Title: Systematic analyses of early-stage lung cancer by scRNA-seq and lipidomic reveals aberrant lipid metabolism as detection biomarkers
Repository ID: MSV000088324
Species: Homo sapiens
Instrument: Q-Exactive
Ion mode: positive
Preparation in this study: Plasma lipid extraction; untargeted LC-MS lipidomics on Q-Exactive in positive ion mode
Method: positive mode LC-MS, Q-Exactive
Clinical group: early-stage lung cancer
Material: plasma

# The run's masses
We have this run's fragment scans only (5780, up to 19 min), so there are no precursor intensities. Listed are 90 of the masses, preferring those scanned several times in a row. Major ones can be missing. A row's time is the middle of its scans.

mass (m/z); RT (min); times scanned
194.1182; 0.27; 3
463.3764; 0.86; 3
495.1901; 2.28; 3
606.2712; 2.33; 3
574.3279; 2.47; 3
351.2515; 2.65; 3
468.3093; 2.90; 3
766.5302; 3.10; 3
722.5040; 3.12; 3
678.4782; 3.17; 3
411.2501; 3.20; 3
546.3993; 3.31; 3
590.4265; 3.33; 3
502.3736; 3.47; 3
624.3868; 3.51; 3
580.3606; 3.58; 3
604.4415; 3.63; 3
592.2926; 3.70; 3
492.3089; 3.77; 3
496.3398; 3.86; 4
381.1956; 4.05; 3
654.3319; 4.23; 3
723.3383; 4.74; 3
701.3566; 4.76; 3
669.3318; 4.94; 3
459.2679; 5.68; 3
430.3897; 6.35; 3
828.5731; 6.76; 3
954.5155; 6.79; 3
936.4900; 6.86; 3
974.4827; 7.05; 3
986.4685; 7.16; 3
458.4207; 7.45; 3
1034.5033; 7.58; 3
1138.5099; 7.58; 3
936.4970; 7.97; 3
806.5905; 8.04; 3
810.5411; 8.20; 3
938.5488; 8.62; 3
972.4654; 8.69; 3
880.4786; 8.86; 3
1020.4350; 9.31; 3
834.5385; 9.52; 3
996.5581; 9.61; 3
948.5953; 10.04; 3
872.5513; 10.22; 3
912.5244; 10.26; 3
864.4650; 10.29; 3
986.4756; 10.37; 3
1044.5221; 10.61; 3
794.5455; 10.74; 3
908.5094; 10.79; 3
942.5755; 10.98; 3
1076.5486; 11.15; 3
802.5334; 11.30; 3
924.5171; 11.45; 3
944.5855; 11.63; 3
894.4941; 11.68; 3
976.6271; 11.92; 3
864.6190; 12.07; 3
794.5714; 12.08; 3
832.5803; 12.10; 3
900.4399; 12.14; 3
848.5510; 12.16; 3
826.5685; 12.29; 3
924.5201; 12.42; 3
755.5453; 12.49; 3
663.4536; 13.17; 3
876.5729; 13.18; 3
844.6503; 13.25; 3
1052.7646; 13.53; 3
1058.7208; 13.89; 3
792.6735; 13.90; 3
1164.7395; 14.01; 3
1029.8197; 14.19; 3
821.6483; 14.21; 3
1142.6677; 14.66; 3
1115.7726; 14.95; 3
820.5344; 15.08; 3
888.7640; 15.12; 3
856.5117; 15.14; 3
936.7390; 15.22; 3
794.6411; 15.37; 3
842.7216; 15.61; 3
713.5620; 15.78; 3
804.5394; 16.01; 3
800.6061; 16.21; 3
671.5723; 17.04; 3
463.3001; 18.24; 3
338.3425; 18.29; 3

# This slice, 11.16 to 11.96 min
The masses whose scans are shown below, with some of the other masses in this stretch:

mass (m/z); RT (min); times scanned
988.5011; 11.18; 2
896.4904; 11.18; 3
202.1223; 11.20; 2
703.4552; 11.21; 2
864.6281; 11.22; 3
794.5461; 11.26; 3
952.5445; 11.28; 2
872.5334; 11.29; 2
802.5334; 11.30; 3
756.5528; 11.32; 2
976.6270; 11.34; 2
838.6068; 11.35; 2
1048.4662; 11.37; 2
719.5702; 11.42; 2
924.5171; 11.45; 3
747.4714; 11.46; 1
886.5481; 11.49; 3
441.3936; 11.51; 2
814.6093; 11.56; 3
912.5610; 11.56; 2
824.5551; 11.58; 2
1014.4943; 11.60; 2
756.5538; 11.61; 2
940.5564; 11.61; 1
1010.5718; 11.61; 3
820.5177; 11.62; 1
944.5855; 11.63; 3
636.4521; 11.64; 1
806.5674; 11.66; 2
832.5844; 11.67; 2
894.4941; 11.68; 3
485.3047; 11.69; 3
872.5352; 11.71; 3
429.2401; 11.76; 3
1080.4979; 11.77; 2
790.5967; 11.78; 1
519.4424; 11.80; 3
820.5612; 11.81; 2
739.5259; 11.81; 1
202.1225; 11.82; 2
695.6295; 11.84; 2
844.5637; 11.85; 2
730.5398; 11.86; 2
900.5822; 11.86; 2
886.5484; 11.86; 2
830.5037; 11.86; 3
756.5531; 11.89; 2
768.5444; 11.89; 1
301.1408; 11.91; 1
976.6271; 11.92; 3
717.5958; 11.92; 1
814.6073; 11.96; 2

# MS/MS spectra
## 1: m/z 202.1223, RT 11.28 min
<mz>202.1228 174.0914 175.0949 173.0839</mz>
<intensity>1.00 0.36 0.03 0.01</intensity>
Tentatively 6-ethoxy-2,4-dimethylquinoline, CCOc1ccc2nc(C)cc(C)c2c1 (C13H15NO, [M+H]+). (p = 0.67).
Peaks:
- m/z 174.0914 C11H12NO+ loss of C2H4
- m/z 202.1228 C13H16NO+ precursor
Candidates for C13H15NO [M+H]+, with the chance of each:
- 6-ethoxy-2,4-dimethylquinoline, CCOc1ccc2nc(C)cc(C)c2c1, p=0.67
- not listed, p=0.33

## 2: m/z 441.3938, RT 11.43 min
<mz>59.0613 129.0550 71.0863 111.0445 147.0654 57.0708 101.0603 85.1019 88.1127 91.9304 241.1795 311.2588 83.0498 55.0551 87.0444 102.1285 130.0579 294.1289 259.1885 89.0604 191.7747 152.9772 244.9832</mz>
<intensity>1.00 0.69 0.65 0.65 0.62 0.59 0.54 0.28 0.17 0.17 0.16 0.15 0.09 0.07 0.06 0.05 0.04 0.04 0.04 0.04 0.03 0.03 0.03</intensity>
C27H53O4+; most likely C27H52O4 as [M+H]+. No structure assigned. (p = 0.90). Class: Fatty Acyls.
Peaks:
- m/z 55.0551 C4H7+
- m/z 57.0708 C4H9+
- m/z 71.0863 C5H11+
- m/z 83.0498 C5H7O+
- m/z 85.1019 C6H13+
- m/z 87.0444 C4H7O2+
- m/z 101.0603 C5H9O2+
- m/z 111.0445 C6H7O2+
- m/z 129.0550 C6H9O3+
- m/z 147.0654 C6H11O4+
- m/z 241.1795 C14H25O3+
- m/z 311.2588 C19H35O3+
Candidates for C27H52O4 [M+H]+, with the chance of each:
- CCCCCCCCCCCCCOC(=O)CCCCC(=O)OCCCCCCCC (in silico), p=0.14
- not listed, p=0.86

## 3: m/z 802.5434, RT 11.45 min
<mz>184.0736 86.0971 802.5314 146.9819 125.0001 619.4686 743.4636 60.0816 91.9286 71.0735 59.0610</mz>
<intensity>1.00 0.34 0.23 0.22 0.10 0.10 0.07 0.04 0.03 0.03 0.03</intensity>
Tentatively the lipid PC 38:8 (C46H76NO8P, [M+H]+). This scan alone may not settle the call. (p = 0.54).
Peaks:
- m/z 60.0816 C3H10N+
- m/z 86.0971 C5H12N+
- m/z 125.0001 C2H6O4P+
- m/z 743.4636 C43H68O8P+ loss of C3H9N

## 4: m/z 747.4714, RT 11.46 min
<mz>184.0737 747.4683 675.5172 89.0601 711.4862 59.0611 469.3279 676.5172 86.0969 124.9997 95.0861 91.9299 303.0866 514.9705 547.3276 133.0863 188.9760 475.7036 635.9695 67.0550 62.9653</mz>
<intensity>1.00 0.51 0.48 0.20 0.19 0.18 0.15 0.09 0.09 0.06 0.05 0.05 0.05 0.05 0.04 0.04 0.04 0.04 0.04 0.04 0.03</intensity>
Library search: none. No confident formula. Fragments with one fitting formula: 95.0861 C7H11+, 89.0601 C4H9O2+, 86.0969 C5H12N+, 59.0611 C2H7N2+. Commonly read as 89.0601 (polyethylene glycol unit), though other structures fit.

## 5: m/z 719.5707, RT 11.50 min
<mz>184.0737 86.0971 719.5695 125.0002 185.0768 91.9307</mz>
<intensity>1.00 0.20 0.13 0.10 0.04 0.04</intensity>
C39H80N2O7P+; most likely C39H79N2O7P as [M+H]+. No structure assigned. (p = 0.87).
Peaks:
- m/z 86.0971 C5H12N+
- m/z 125.0002 C2H6O4P+
- m/z 719.5695 C39H80N2O7P+ precursor

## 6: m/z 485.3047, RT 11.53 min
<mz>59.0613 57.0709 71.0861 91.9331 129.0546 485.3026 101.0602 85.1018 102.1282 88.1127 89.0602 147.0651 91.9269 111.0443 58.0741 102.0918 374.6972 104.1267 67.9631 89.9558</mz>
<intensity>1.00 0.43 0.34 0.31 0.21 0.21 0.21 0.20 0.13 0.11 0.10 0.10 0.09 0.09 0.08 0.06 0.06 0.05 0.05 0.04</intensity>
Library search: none. Candidate ion formulas, none certain: C25H45N2O5S+ 0.22. Fragments with one fitting formula: 102.1282 C6H16N+, 89.0602 C4H9O2+, 88.1127 C5H14N+, 85.1018 C6H13+, 71.0861 C5H11+, 59.0613 C2H7N2+, 57.0709 C4H9+.

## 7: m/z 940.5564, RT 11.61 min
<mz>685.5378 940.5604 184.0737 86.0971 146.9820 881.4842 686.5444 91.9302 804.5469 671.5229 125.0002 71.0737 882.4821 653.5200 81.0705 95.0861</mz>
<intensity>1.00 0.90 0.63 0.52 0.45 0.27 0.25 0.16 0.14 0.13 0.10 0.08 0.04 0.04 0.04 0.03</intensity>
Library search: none. No confident formula. Precursor loses C3H9N to 881.4842. Fragments with one fitting formula: 86.0971 C5H12N+.

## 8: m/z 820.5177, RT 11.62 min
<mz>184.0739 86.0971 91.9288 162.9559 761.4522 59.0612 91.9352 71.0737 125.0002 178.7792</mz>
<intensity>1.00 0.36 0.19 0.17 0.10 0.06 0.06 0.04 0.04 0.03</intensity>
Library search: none. No confident formula. Fragments with one fitting formula: 86.0971 C5H12N+, 59.0612 C2H7N2+.

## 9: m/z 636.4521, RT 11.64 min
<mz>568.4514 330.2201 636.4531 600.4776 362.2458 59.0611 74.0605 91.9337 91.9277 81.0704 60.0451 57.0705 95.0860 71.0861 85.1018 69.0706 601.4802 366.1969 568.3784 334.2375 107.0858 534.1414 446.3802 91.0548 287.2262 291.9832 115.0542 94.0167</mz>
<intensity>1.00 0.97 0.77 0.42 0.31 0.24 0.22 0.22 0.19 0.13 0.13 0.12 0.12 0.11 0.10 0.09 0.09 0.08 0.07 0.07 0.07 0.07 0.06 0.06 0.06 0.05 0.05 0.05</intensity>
Tentative composition C35H68Cl2NO4+. (p = 0.54).
Peaks:
- m/z 57.0705 C4H9+
- m/z 60.0451 C2H6NO+
- m/z 69.0706 C5H9+
- m/z 71.0861 C5H11+
- m/z 74.0605 C3H8NO+
- m/z 81.0704 C6H9+
- m/z 85.1018 C6H13+
- m/z 91.0548 C7H7+
- m/z 95.0860 C7H11+
- m/z 107.0858 C8H11+
- m/z 115.0542 C9H7+
- m/z 330.2201 C18H33ClNO2+
- m/z 362.2458 C19H37ClNO3+
- m/z 366.1969 C18H34Cl2NO2+
- m/z 446.3802 C26H53ClNO2+
- m/z 568.4514 C34H63ClNO3+
- m/z 600.4776 C35H67ClNO4+ loss of HCl
- m/z 636.4531 C35H68Cl2NO4+ precursor

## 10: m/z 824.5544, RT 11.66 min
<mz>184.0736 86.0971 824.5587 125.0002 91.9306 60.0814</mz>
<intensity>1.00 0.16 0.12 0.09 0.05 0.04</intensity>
Likely the lipid PC 36:2 (C44H84NO8P, [M+K]+). This ion alone may not settle the call. (p = 0.73).
Peaks:
- m/z 86.0971 C5H12N+
- m/z 824.5587 C44H84KNO8P+ precursor

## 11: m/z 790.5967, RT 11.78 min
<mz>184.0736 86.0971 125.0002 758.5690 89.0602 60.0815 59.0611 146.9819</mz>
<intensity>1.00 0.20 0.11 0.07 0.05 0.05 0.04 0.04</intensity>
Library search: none. No confident formula. Fragments with one fitting formula: 89.0602 C4H9O2+, 86.0971 C5H12N+.

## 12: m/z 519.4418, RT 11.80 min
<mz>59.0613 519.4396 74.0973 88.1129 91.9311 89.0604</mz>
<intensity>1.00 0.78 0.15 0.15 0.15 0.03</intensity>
Composition C31H60NaO4+; not identified further. This ion alone may not settle the call. Some main peaks are unassigned, so the spectrum may be mixed.

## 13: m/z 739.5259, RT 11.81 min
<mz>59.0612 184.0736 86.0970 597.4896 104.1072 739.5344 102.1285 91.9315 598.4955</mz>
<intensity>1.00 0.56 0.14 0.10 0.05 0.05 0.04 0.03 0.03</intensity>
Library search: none. No confident formula. Fragments with one fitting formula: 86.0970 C5H12N+, 59.0612 C2H7N2+.

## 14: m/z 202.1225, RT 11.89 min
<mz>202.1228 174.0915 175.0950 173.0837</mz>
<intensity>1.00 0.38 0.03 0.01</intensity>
Tentatively 6-ethoxy-2,4-dimethylquinoline, CCOc1ccc2nc(C)cc(C)c2c1 (C13H15NO, [M+H]+). (p = 0.67).
Peaks:
- m/z 174.0915 C11H12NO+ loss of C2H4
- m/z 202.1228 C13H16NO+ precursor
Candidates for C13H15NO [M+H]+, with the chance of each:
- 6-ethoxy-2,4-dimethylquinoline, CCOc1ccc2nc(C)cc(C)c2c1, p=0.67
- not listed, p=0.33

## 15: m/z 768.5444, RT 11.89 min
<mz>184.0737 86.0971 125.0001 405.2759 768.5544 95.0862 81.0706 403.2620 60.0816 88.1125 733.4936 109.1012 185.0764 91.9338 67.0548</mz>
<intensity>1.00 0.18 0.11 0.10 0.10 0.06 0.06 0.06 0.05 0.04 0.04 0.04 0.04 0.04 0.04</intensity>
Tentative composition C41H78NNaO8P+. The selected precursor is its M+2 isotope peak. (p = 0.58)

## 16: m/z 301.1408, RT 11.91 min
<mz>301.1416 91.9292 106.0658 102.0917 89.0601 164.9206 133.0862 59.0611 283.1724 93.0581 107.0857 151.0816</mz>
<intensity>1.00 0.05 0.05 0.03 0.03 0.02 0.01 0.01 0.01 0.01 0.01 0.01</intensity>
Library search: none. No confident formula. Fragments with one fitting formula: 107.0857 C8H11+, 106.0658 C7H8N+, 89.0601 C4H9O2+, 59.0611 C2H7N2+. Commonly read as 89.0601 (polyethylene glycol unit), though other structures fit.

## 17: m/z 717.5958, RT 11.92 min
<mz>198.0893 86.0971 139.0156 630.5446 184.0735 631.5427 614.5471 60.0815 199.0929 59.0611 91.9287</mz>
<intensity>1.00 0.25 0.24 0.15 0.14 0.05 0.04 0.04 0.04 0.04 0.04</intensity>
Tentative composition C40H82N2O6P+. This scan alone may not settle the call. (p = 0.69).
Peaks:
- m/z 60.0815 C3H10N+
- m/z 86.0971 C5H12N+
- m/z 198.0893 C6H17NO4P+

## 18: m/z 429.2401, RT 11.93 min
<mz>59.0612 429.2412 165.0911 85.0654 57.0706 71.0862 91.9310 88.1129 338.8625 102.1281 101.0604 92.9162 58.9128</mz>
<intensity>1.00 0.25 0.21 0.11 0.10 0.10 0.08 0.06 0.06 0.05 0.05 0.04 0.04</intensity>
Tentative composition C24H38KO4+. This scan alone may not settle the call. Some main peaks are unassigned, so the spectrum may be mixed.

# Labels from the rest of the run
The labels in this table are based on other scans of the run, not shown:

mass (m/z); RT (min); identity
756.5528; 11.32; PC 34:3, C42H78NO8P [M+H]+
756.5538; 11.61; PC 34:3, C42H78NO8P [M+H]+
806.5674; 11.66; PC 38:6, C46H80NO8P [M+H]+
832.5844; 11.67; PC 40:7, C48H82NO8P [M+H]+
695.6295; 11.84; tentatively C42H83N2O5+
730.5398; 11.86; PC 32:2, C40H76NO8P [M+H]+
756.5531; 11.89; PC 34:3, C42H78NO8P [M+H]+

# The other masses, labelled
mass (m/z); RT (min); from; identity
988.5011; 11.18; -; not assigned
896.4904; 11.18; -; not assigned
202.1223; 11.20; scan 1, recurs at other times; tentatively 6-ethoxy-2,4-dimethylquinoline, C13H15NO [M+H]+ (perhaps background, or a peak's tail)
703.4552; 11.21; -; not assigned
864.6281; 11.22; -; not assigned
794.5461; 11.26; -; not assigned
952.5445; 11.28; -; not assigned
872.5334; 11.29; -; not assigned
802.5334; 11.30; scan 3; tentatively PC 38:8, C46H76NO8P [M+H]+
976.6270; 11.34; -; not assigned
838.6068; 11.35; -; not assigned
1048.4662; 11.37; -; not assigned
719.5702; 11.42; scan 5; probably C39H79N2O7P [M+H]+
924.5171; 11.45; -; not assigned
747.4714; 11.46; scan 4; not assigned
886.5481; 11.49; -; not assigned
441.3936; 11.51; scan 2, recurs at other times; probably C27H52O4 [M+H]+ (perhaps background, or a peak's tail)
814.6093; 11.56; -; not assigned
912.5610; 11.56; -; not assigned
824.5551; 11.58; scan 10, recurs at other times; likely PC 36:2, C44H84NO8P [M+K]+ (perhaps background, or a peak's tail)
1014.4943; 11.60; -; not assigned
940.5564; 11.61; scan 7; not assigned
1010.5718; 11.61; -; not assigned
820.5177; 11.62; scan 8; not assigned
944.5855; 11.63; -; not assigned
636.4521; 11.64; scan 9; tentatively C35H68Cl2NO4+
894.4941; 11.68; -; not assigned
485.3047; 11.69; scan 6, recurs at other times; not assigned (perhaps background, or a peak's tail)
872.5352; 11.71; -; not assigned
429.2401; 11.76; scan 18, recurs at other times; tentatively C24H38KO4+ (the spectrum may be mixed) (perhaps background, or a peak's tail)
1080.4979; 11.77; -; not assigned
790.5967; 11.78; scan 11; not assigned
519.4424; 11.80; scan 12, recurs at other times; probably C31H60NaO4+ (the spectrum may be mixed) (perhaps background, or a peak's tail)
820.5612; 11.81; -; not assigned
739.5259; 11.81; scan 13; not assigned
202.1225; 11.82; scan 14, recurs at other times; tentatively 6-ethoxy-2,4-dimethylquinoline, C13H15NO [M+H]+ (perhaps background, or a peak's tail)
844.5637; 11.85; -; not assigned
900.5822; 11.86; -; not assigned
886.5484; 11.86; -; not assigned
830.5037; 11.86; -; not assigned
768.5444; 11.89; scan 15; perhaps an isotope peak of C41H78NNaO8P+
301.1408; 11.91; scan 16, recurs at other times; not assigned (perhaps background, or a peak's tail)
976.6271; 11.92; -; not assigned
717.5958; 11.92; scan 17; tentatively C40H82N2O6P+
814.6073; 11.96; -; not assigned